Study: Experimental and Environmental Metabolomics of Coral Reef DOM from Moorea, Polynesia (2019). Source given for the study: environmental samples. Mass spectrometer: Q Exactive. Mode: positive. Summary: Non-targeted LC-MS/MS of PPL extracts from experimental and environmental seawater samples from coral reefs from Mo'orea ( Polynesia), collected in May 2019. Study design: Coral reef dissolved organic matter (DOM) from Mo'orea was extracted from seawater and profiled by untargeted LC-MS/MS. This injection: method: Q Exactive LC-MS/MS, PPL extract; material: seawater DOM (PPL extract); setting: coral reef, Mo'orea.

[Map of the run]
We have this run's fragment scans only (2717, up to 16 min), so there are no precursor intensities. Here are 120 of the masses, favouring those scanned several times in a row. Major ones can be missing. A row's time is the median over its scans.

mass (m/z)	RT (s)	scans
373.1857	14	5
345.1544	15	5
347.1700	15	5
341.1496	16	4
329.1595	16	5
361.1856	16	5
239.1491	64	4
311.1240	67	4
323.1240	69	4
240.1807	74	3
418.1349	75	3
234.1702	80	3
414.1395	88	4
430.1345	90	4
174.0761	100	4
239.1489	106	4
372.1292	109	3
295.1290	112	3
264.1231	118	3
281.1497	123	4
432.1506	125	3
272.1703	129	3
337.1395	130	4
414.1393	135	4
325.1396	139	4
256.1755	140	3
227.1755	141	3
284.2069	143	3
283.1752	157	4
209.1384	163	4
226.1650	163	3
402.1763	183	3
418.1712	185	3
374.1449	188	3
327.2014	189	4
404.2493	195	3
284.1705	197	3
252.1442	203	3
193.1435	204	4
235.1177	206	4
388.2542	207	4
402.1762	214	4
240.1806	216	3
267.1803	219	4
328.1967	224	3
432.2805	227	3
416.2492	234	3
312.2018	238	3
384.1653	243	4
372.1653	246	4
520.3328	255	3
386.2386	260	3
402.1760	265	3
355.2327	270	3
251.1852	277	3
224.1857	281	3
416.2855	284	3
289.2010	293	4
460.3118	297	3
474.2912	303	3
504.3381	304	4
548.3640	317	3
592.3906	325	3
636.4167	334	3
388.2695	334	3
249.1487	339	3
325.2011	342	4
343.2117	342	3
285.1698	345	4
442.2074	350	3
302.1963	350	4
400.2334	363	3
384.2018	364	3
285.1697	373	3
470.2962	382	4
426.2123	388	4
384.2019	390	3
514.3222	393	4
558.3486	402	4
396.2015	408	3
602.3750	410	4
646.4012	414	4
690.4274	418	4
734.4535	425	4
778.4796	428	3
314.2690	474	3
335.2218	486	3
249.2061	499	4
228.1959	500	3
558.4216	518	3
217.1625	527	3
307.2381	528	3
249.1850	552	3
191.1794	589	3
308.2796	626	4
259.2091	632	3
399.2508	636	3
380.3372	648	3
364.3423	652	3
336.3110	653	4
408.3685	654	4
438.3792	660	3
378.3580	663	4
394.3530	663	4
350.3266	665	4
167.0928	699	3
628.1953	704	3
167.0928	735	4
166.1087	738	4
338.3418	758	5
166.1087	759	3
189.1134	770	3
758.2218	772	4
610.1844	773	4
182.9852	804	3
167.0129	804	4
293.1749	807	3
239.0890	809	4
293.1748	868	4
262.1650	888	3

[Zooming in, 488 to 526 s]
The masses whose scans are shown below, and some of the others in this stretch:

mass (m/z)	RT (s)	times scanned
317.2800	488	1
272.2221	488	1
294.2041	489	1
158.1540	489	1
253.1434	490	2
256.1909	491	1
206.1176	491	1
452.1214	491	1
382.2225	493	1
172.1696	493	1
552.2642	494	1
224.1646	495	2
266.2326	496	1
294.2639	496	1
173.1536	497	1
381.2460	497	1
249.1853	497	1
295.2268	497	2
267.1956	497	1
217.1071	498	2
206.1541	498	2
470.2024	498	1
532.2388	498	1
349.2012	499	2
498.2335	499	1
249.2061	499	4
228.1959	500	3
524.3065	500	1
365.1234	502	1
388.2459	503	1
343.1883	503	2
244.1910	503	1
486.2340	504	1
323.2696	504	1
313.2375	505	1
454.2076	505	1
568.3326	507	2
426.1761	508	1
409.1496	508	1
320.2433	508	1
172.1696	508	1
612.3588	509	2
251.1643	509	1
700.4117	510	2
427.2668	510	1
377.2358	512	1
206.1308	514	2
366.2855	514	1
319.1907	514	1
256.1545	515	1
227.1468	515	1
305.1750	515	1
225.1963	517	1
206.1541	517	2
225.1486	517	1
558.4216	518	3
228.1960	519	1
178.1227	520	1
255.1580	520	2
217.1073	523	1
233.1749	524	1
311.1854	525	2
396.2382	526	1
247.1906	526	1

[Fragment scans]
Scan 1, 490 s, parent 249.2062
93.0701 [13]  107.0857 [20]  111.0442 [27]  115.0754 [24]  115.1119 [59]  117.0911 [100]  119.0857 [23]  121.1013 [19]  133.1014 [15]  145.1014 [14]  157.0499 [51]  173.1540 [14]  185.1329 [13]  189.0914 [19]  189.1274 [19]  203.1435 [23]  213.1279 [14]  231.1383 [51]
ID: Best ion formula, uncertain: C13H29O4+. This scan alone may not settle the call.

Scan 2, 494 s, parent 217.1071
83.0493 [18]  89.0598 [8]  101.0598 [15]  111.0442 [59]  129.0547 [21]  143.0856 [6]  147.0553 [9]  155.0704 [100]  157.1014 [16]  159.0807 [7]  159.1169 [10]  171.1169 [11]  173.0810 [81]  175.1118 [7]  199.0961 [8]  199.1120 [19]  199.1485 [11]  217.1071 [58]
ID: [M+H]+ of C10H16O5; a weak lead is Lactone G (AA-DEG), O=C1CCCCC(=O)OCCOCCO1 or something close to it. (p = 0.54).
Peaks: 83.0493 = C5H7O+; 89.0598 = C4H9O2+; 101.0598 = C5H9O2+; 111.0442 = C6H7O2+; 129.0547 = C6H9O3+; 155.0704 = C8H11O3+; 173.0810 = C8H13O4+; 199.0961 = C10H15O4+; 217.1071 = C10H17O5+ precursor
Structure candidates for C10H16O5 [M+H]+, most likely first: 27% Lactone G (AA-DEG), O=C1CCCCC(=O)OCCOCCO1; 73% none of these

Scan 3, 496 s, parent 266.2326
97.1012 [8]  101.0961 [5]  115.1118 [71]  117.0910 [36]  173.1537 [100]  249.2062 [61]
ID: Likely Tri(propylene glycol) butyl ether, CCCCOCC(C)OCC(C)OCC(C)O (C13H28O4, [M+NH4]+). (p = 0.71). Class: Organooxygen compounds.
Peaks: 97.1012 = C7H13+; 101.0961 = C6H13O+; 115.1118 = C7H15O+; 117.0910 = C6H13O2+; 173.1537 = C10H21O2+; 249.2062 = C13H29O4+
Structure candidates for C13H28O4 [M+NH4]+, most likely first: 71% Tri(propylene glycol) butyl ether, CCCCOCC(C)OCC(C)OCC(C)O; 8% 3-[3-(3-butoxypropoxy)propoxy]propan-1-ol, CCCCOCCCOCCCOCCCO; 21% none of these

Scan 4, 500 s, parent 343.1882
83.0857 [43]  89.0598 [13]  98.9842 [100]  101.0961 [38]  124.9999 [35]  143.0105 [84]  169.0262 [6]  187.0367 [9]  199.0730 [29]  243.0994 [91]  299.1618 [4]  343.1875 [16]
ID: Tentatively bis(2-butoxyethyl) 2-hydroxyethyl phosphate, CCCCOCCOP(=O)(OCCO)OCCOCCCC (C14H31O7P, [M+H]+). (p = 0.63).
Peaks: 83.0857 = C6H11+; 89.0598 = C4H9O2+; 98.9842 = H4O4P+; 101.0961 = C6H13O+; 124.9999 = C2H6O4P+; 143.0105 = C2H8O5P+; 169.0262 = C4H10O5P+; 187.0367 = C4H12O6P+; 199.0730 = C6H16O5P+; 243.0994 = C8H20O6P+; 343.1875 = C14H32O7P+ precursor
Structure candidates for C14H31O7P [M+H]+, most likely first: 63% bis(2-butoxyethyl) 2-hydroxyethyl phosphate, CCCCOCCOP(=O)(OCCO)OCCOCCCC; 5% CCCCOCCOCCOP(=O)(O)OCCOCCCC (in silico); 32% none of these

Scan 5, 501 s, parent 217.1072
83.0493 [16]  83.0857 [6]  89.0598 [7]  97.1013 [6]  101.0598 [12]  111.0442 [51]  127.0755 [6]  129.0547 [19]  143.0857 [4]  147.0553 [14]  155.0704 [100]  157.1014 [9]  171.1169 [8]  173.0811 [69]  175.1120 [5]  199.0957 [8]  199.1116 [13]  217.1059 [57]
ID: [M+H]+ of C10H16O5; a weak lead is Lactone G (AA-DEG), O=C1CCCCC(=O)OCCOCCO1 or something close to it. (p = 0.60).
Peaks: 83.0493 = C5H7O+; 83.0857 = C6H11+; 89.0598 = C4H9O2+; 97.1013 = C7H13+; 101.0598 = C5H9O2+; 111.0442 = C6H7O2+; 127.0755 = C7H11O2+; 129.0547 = C6H9O3+; 155.0704 = C8H11O3+; 173.0811 = C8H13O4+; 217.1059 = C10H17O5+ precursor
Structure candidates for C10H16O5 [M+H]+, most likely first: 43% Lactone G (AA-DEG), O=C1CCCCC(=O)OCCOCCO1; 57% none of these

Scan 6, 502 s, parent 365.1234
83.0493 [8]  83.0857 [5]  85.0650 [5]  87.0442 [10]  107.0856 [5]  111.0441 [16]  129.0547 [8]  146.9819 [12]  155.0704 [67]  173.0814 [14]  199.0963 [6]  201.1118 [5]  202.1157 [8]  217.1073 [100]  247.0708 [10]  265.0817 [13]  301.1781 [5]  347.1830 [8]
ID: Best ion formula, uncertain: C18H21O8+. (p = 0.85).
Peaks: 83.0493 = C5H7O+; 83.0857 = C6H11+; 85.0650 = C5H9O+; 87.0442 = C4H7O2+; 107.0856 = C8H11+; 111.0441 = C6H7O2+; 129.0547 = C6H9O3+; 155.0704 = C8H11O3+; 173.0814 = C8H13O4+; 199.0963 = C10H15O4+; 201.1118 = C10H17O4+; 217.1073 = C10H17O5+
Structure candidates for C18H20O8 [M+H]+, most likely first: 18% O=C1CCCCC(=O)OCCOC(=O)c2cccc(c2)C(=O)OCCO1; 7% O=C1CCCCC(=O)OCCOC(=O)c2ccccc2C(=O)OCCO1 (in silico); 75% none of these

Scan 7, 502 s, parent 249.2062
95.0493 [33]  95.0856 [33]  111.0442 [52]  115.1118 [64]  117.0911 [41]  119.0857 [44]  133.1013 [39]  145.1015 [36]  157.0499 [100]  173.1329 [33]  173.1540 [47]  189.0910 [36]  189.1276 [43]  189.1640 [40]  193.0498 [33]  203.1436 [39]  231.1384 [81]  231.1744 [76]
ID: Elutes with scan 3, and together they fit one molecule, C13H28O4, as [M+NH4]+ there and [M+H]+ here. The ion is then C13H29O4+.

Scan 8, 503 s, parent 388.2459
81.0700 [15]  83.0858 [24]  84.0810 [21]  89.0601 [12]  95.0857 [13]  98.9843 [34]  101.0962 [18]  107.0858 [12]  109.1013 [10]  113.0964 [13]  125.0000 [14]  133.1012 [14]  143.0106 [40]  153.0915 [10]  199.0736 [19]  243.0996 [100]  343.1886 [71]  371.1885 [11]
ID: Best ion formula, uncertain: C16H39NO7P+. (p = 0.80).
Peaks: 81.0700 = C6H9+; 83.0858 = C6H11+; 89.0601 = C4H9O2+; 95.0857 = C7H11+; 98.9843 = H4O4P+; 101.0962 = C6H13O+; 107.0858 = C8H11+; 109.1013 = C8H13+; 113.0964 = C7H13O+; 125.0000 = C2H6O4P+; 133.1012 = C10H13+; 143.0106 = C2H8O5P+; 153.0915 = C9H13O2+; 199.0736 = C6H16O5P+; 243.0996 = C8H20O6P+; 343.1886 = C14H32O7P+

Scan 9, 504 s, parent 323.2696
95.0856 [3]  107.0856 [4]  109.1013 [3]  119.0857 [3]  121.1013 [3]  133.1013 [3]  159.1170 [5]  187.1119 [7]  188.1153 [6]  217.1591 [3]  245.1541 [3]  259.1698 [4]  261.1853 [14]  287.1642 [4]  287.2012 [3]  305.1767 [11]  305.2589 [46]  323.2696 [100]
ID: Best ion formula, uncertain: C19H35N2O2+. (p = 0.71).
Peaks: 95.0856 = C7H11+; 107.0856 = C8H11+; 109.1013 = C8H13+; 119.0857 = C9H11+; 121.1013 = C9H13+; 133.1013 = C10H13+; 159.1170 = C12H15+; 305.2589 = C19H33N2O+; 323.2696 = C19H35N2O2+ precursor

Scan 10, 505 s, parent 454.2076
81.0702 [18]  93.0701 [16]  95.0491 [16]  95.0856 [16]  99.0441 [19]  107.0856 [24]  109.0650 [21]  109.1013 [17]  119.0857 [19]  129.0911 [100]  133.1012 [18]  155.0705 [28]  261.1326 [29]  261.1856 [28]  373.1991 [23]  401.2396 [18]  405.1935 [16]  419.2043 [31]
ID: C22H32NO9+; most likely C22H28O9 as [M+NH4]+. No structure assigned. This scan alone may not settle the call. (p = 0.84).
Peaks: 81.0702 = C6H9+; 93.0701 = C7H9+; 95.0491 = C6H7O+; 95.0856 = C7H11+; 99.0441 = C5H7O2+; 107.0856 = C8H11+; 109.0650 = C7H9O+; 109.1013 = C8H13+; 119.0857 = C9H11+; 129.0911 = C7H13O2+; 133.1012 = C10H13+; 155.0705 = C8H11O3+; 261.1326 = C12H21O6+; 261.1856 = C17H25O2+

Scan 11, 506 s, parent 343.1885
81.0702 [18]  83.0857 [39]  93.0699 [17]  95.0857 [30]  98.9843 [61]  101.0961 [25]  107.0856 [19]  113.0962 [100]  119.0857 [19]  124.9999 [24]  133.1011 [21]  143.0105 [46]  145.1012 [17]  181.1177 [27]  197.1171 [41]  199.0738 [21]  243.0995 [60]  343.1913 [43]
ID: Best ion formula, uncertain: C14H32O7P+. (p = 0.75).
Peaks: 81.0702 = C6H9+; 83.0857 = C6H11+; 93.0699 = C7H9+; 95.0857 = C7H11+; 98.9843 = H4O4P+; 101.0961 = C6H13O+; 107.0856 = C8H11+; 113.0962 = C7H13O+; 119.0857 = C9H11+; 124.9999 = C2H6O4P+; 133.1011 = C10H13+; 143.0105 = C2H8O5P+; 145.1012 = C11H13+; 197.1171 = C11H17O3+; 199.0738 = C6H16O5P+; 243.0995 = C8H20O6P+; 343.1913 = C14H32O7P+ precursor

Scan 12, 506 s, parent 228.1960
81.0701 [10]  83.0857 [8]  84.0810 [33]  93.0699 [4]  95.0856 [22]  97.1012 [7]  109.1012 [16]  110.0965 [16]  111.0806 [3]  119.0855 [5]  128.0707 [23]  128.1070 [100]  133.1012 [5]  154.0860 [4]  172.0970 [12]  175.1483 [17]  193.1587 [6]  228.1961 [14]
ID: The ion is C13H26NO2+. This scan alone may not settle the call. (p = 0.98).
Peaks: 81.0701 = C6H9+; 83.0857 = C6H11+; 93.0699 = C7H9+; 95.0856 = C7H11+; 97.1012 = C7H13+; 109.1012 = C8H13+; 119.0855 = C9H11+; 133.1012 = C10H13+; 175.1483 = C13H19+; 193.1587 = C13H21O+; 228.1961 = C13H26NO2+ precursor

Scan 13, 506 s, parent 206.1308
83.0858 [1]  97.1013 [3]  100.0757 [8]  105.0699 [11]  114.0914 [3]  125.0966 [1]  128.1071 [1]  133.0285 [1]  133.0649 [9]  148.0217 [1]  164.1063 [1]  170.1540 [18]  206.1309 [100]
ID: Losses from the precursor: HCl to 170.1540. Small ions: 170.1540 C10H20NO+, 114.0914 C6H12NO+, 105.0699 C8H9+, 100.0757 C5H10NO+, 97.1013 C7H13+, 83.0858 C6H11+. Formula: undetermined. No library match.

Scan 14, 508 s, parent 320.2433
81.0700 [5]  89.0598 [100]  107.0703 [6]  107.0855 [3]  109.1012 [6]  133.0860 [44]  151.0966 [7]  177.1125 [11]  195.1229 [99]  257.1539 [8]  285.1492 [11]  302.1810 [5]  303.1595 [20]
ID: C16H34NO5+; most likely C16H30O5 as [M+NH4]+. No structure assigned. (p = 0.86).
Peaks: 81.0700 = C6H9+; 89.0598 = C4H9O2+; 107.0703 = C4H11O3+; 109.1012 = C8H13+; 133.0860 = C6H13O3+; 151.0966 = C6H15O4+; 177.1125 = C8H17O4+; 195.1229 = C8H19O5+
Structure candidates for C16H30O5 [M+NH4]+, most likely first: 18% 2-[2-[2-(2-octa-2,7-dienoxyethoxy)ethoxy]ethoxy]ethanol, C=CCCCC=CCOCCOCCOCCOCCO; 4% OCCOCCOCCOCCOC1CCC=CCCC1 (in silico); 78% none of these

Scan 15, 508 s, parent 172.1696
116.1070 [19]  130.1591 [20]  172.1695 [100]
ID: C10H22NO+; most likely C10H21NO as [M+H]+. No structure assigned. (p = 0.99).
Peaks: 116.1070 = C6H14NO+; 130.1591 = C8H20N+; 172.1695 = C10H22NO+ precursor
Structure candidates for C10H21NO [M+H]+, most likely first: 39% N,N-Dibutylacetamide, CCCCN(CCCC)C(C)=O; 61% none of these

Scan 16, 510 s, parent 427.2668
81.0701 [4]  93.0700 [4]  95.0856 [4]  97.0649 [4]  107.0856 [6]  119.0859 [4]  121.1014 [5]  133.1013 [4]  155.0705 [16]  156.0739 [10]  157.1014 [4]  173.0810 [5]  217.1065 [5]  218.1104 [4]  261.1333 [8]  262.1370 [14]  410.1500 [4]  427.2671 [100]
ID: C21H40NaO7+; most likely C21H40O7 as [M+Na]+. No structure assigned. Another ion of the same compound would help confirm this. (p = 0.87).
Peaks: 81.0701 = C6H9+; 93.0700 = C7H9+; 95.0856 = C7H11+; 97.0649 = C6H9O+; 107.0856 = C8H11+; 119.0859 = C9H11+; 121.1014 = C9H13+; 133.1013 = C10H13+; 155.0705 = C8H11O3+; 157.1014 = C12H13+; 173.0810 = C8H13O4+; 217.1065 = C10H17O5+; 261.1333 = C12H21O6+; 427.2671 = C21H40NaO7+ precursor

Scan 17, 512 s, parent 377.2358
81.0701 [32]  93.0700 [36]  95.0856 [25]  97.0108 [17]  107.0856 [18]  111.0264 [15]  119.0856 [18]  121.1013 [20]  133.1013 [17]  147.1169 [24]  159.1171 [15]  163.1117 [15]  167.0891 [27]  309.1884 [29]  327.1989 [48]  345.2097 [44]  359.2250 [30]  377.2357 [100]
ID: Best ion formula, uncertain: C19H37O5S+. This spectrum alone may not be enough to confirm it. (p = 0.54).
Peaks: 81.0701 = C6H9+; 93.0700 = C7H9+; 95.0856 = C7H11+; 97.0108 = C5H5S+; 107.0856 = C8H11+; 111.0264 = C6H7S+; 119.0856 = C9H11+; 121.1013 = C9H13+; 133.1013 = C10H13+; 147.1169 = C11H15+; 159.1171 = C12H15+; 163.1117 = C11H15O+; 167.0891 = C10H15S+; 309.1884 = C18H29O2S+; 327.1989 = C18H31O3S+; 345.2097 = C18H33O4S+; 359.2250 = C19H35O4S+; 377.2357 = C19H37O5S+ precursor

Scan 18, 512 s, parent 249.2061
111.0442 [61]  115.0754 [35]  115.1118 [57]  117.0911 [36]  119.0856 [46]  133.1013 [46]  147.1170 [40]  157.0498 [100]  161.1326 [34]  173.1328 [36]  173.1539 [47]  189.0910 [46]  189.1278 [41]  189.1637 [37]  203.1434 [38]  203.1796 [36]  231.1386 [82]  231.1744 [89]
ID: This mass peaks at the same time as that of scan 3, and together they fit one molecule, C13H28O4, as [M+NH4]+ there and [M+H]+ here. The ion is then C13H29O4+.

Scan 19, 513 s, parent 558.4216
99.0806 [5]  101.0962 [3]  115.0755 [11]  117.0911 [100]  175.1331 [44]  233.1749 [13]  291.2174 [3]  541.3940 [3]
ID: Tentatively PPG (9), CC(O)COC(C)COC(C)COC(C)COC(C)COC(C)COC(C)COC(C)COC(C)CO (C27H56O10, [M+NH4]+). (p = 0.67). Class: Organooxygen compounds.
Peaks: 99.0806 = C6H11O+; 115.0755 = C6H11O2+; 117.0911 = C6H13O2+; 175.1331 = C9H19O3+; 233.1749 = C12H25O4+
Structure candidates for C27H56O10 [M+NH4]+, most likely first: 67% PPG (9), CC(O)COC(C)COC(C)COC(C)COC(C)COC(C)COC(C)COC(C)COC(C)CO; 33% none of these

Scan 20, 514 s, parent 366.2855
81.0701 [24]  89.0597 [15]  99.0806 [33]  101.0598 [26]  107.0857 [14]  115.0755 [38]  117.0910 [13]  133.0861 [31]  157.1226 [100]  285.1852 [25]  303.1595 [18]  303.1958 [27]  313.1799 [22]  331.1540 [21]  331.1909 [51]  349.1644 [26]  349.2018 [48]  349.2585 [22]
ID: C18H40NO6+; most likely C18H36O6 as [M+NH4]+. No structure assigned. (p = 0.81).
Peaks: 81.0701 = C6H9+; 89.0597 = C4H9O2+; 99.0806 = C6H11O+; 101.0598 = C5H9O2+; 107.0857 = C8H11+; 115.0755 = C6H11O2+; 117.0910 = C6H13O2+; 133.0861 = C6H13O3+; 157.1226 = C9H17O2+; 349.2585 = C18H37O6+

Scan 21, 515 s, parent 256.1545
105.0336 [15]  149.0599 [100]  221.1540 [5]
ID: C13H22NO4+; most likely C13H18O4 as [M+NH4]+. No structure assigned. Much of the strong signal is not assigned to this ion.

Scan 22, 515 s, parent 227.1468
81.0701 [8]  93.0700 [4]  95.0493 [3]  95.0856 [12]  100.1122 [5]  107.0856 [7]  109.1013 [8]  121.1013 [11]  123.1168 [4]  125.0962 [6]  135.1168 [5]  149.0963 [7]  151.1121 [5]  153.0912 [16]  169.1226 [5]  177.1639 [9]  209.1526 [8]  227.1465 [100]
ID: C13H23OS+; most likely C13H22OS as [M+H]+. No structure assigned. This scan alone may not settle the call. (p = 0.82).
Peaks: 81.0701 = C6H9+; 93.0700 = C7H9+; 95.0493 = C6H7O+; 95.0856 = C7H11+; 107.0856 = C8H11+; 109.1013 = C8H13+; 121.1013 = C9H13+; 123.1168 = C9H15+; 125.0962 = C8H13O+; 135.1168 = C10H15+; 149.0963 = C10H13O+; 151.1121 = C10H15O+; 177.1639 = C13H21+; 227.1465 = C13H23OS+ precursor

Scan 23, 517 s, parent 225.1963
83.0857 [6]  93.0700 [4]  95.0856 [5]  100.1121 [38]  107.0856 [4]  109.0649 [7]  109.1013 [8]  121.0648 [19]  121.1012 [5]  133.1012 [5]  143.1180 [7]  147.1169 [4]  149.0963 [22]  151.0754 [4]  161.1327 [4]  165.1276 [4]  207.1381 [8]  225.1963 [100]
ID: [M+H]+ of C13H24N2O; a weak lead is Dicyclohexylurea, O=C(NC1CCCCC1)NC1CCCCC1 or something close to it. (p = 0.62).
Peaks: 83.0857 = C6H11+; 93.0700 = C7H9+; 95.0856 = C7H11+; 100.1121 = C6H14N+; 107.0856 = C8H11+; 109.0649 = C7H9O+; 109.1013 = C8H13+; 121.0648 = C8H9O+; 121.1012 = C9H13+; 133.1012 = C10H13+; 143.1180 = C7H15N2O+; 147.1169 = C11H15+; 161.1327 = C12H17+; 165.1276 = C11H17O+; 225.1963 = C13H25N2O+ precursor
Structure candidates for C13H24N2O [M+H]+, most likely first: 13% Dicyclohexylurea, O=C(NC1CCCCC1)NC1CCCCC1; 87% none of these

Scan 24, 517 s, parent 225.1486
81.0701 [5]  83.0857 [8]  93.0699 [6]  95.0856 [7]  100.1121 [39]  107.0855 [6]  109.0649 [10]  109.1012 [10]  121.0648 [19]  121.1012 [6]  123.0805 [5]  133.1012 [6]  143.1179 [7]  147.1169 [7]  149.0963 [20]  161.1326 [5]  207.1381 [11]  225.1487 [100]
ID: C13H21O3+; most likely C13H20O3 as [M+H]+. No structure assigned. (p = 0.85).
Peaks: 81.0701 = C6H9+; 83.0857 = C6H11+; 93.0699 = C7H9+; 95.0856 = C7H11+; 107.0855 = C8H11+; 109.0649 = C7H9O+; 109.1012 = C8H13+; 121.0648 = C8H9O+; 121.1012 = C9H13+; 123.0805 = C8H11O+; 133.1012 = C10H13+; 147.1169 = C11H15+; 149.0963 = C10H13O+; 161.1326 = C12H17+; 207.1381 = C13H19O2+; 225.1487 = C13H21O3+ precursor
Structure candidates for C13H20O3 [M+H]+, most likely first: 16% Methyl jasmonate, CCC=CCC1C(=O)CCC1CC(=O)OC; 7% CC12C=CC3(OO1)C(C)(C)CCCC3(C)O2; 5% Cadopherone A, CCC(C)C1=C2C(=O)OC(C)C(C)C2CO1; 72% none of these

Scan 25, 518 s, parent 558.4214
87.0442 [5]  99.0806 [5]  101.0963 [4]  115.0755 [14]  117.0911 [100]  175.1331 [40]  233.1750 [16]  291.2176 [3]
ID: Tentatively PPG (9), CC(O)COC(C)COC(C)COC(C)COC(C)COC(C)COC(C)COC(C)COC(C)CO (C27H56O10, [M+NH4]+). (p = 0.67). Class: Organooxygen compounds.
Peaks: 87.0442 = C4H7O2+; 99.0806 = C6H11O+; 101.0963 = C6H13O+; 115.0755 = C6H11O2+; 117.0911 = C6H13O2+; 175.1331 = C9H19O3+; 233.1750 = C12H25O4+
Structure candidates for C27H56O10 [M+NH4]+, most likely first: 67% PPG (9), CC(O)COC(C)COC(C)COC(C)COC(C)COC(C)COC(C)COC(C)COC(C)CO; 33% none of these

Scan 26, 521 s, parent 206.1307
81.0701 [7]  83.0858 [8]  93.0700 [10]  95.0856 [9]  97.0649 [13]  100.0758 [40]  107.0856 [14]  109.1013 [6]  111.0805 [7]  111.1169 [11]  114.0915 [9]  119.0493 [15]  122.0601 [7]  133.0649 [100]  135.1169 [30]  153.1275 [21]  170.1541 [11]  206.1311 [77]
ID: C10H21ClNO+; most likely C10H20ClNO as [M+H]+. No structure assigned. (p = 0.75).
Peaks: 81.0701 = C6H9+; 83.0858 = C6H11+; 93.0700 = C7H9+; 95.0856 = C7H11+; 97.0649 = C6H9O+; 100.0758 = C5H10NO+; 107.0856 = C8H11+; 109.1013 = C8H13+; 111.0805 = C7H11O+; 111.1169 = C8H15+; 114.0915 = C6H12NO+; 170.1541 = C10H20NO+; 206.1311 = C10H21ClNO+ precursor
Structure candidates for C10H20ClNO [M+H]+, most likely first: 33% 10-chlorodecanamide, NC(=O)CCCCCCCCCCl; 67% none of these

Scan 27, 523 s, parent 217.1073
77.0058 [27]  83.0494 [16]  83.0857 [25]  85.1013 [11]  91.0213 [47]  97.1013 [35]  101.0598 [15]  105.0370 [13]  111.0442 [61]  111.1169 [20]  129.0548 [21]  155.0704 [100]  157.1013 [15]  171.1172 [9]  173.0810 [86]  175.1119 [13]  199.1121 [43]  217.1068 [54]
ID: Best ion formula, uncertain: C10H17O5+. (p = 0.79).
Peaks: 83.0494 = C5H7O+; 83.0857 = C6H11+; 85.1013 = C6H13+; 97.1013 = C7H13+; 101.0598 = C5H9O2+; 111.0442 = C6H7O2+; 111.1169 = C8H15+; 129.0548 = C6H9O3+; 155.0704 = C8H11O3+; 173.0810 = C8H13O4+; 217.1068 = C10H17O5+ precursor

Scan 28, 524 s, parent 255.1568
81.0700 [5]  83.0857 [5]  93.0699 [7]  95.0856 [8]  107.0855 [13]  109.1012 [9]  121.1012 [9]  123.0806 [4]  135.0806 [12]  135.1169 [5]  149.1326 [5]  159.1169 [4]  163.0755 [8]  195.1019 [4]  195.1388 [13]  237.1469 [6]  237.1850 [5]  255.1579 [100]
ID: C12H24NaO4+; most likely C12H24O4 as [M+Na]+. No structure assigned. (p = 0.71).
Peaks: 81.0700 = C6H9+; 83.0857 = C6H11+; 93.0699 = C7H9+; 95.0856 = C7H11+; 107.0855 = C8H11+; 109.1012 = C8H13+; 121.1012 = C9H13+; 123.0806 = C8H11O+; 135.0806 = C9H11O+; 135.1169 = C10H15+; 149.1326 = C11H17+; 159.1169 = C12H15+; 195.1388 = C12H19O2+; 237.1469 = C12H22NaO3+; 255.1579 = C12H24NaO4+ precursor

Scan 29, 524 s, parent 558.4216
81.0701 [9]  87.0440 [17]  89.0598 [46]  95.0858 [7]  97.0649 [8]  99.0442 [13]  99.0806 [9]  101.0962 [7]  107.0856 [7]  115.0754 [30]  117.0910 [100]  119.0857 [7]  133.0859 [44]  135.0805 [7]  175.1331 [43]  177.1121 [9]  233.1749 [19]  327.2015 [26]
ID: C27H60NO10+; most likely C27H56O10 as [M+NH4]+. No structure assigned. (p = 0.92).
Peaks: 81.0701 = C6H9+; 87.0440 = C4H7O2+; 89.0598 = C4H9O2+; 95.0858 = C7H11+; 97.0649 = C6H9O+; 99.0442 = C5H7O2+; 99.0806 = C6H11O+; 101.0962 = C6H13O+; 107.0856 = C8H11+; 115.0754 = C6H11O2+; 117.0910 = C6H13O2+; 119.0857 = C9H11+; 133.0859 = C6H13O3+; 135.0805 = C9H11O+; 175.1331 = C9H19O3+; 177.1121 = C8H17O4+; 233.1749 = C12H25O4+; 327.2015 = C14H31O8+

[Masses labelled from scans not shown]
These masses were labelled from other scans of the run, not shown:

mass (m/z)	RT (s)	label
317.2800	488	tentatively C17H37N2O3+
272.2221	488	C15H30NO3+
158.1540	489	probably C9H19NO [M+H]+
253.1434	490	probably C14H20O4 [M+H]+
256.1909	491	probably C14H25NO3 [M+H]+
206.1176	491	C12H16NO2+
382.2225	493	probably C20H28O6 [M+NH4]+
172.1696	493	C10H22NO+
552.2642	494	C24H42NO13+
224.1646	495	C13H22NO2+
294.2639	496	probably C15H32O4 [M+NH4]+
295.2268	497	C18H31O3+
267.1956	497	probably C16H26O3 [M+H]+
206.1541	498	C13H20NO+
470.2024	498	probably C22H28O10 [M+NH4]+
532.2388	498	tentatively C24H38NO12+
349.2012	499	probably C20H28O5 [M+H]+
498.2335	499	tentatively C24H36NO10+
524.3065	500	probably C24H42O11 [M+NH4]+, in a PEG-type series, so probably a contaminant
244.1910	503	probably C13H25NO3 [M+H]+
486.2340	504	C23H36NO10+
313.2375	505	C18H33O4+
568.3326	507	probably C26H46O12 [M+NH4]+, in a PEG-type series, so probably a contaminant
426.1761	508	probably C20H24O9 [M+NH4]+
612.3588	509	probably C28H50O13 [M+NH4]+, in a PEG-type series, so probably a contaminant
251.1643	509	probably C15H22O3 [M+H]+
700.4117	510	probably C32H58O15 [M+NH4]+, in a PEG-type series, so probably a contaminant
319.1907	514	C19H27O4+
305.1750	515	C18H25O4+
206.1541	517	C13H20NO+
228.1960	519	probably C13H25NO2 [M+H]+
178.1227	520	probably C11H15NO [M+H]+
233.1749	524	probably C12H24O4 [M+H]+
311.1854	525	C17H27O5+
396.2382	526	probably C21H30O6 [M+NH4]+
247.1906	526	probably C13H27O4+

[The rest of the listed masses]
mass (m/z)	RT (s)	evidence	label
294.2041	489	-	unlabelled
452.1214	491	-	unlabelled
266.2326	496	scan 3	likely Tri(propylene glycol) butyl ether, C13H28O4 [M+NH4]+, usually a lab contaminant
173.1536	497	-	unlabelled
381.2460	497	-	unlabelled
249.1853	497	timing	probably [M+H-H2O]+ of the molecule that gives 267.1956 (C16H26O3)
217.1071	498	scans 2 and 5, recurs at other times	tentatively Lactone G (AA-DEG) or an isomer, C10H16O5 [M+H]+, usually a lab contaminant (perhaps background, or a peak's tail)
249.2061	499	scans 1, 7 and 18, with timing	probably [M+H]+ of the molecule that gives 266.2326 (likely Tri(propylene glycol) butyl ether), usually a lab contaminant
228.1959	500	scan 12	probably C13H26NO2+
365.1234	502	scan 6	tentatively C18H21O8+
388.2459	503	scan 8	tentatively C16H39NO7P+
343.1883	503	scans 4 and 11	tentatively bis(2-butoxyethyl) 2-hydroxyethyl phosphate, C14H31O7P [M+H]+, usually a lab contaminant
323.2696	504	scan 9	tentatively C19H35N2O2+
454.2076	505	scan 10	probably C22H28O9 [M+NH4]+
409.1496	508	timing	probably [M+H]+ of the molecule that gives 426.1761 (C20H24O9)
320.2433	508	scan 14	probably C16H30O5 [M+NH4]+
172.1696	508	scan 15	probably C10H21NO [M+H]+
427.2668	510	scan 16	probably C21H40O7 [M+Na]+
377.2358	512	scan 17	tentatively C19H37O5S+
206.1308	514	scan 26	probably C10H20ClNO [M+H]+
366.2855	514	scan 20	probably C18H36O6 [M+NH4]+
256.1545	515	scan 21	probably C13H18O4 [M+NH4]+ (the spectrum may be mixed)
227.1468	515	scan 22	probably C13H22OS [M+H]+
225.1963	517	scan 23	tentatively Dicyclohexylurea or an isomer, C13H24N2O [M+H]+, usually a lab contaminant
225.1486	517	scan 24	probably C13H20O3 [M+H]+
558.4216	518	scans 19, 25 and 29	tentatively PPG (9), C27H56O10 [M+NH4]+, usually a lab contaminant
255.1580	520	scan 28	probably C12H24O4 [M+Na]+
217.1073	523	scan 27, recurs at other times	tentatively C10H17O5+ (perhaps background, or a peak's tail)

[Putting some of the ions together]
- At 496 s, 2 masses probably come from one molecule, likely Tri(propylene glycol) butyl ether (C13H28O4), usually a lab contaminant: 266.2326 [M+NH4]+ and 249.2061 [M+H]+.
- At 497 s, 2 masses probably come from one molecule, C16H26O3: 267.1956 [M+H]+ and 249.1853 [M+H-H2O]+.
- At 508 s, 2 masses probably come from one molecule, C20H24O9: 426.1761 [M+NH4]+ and 409.1496 [M+H]+.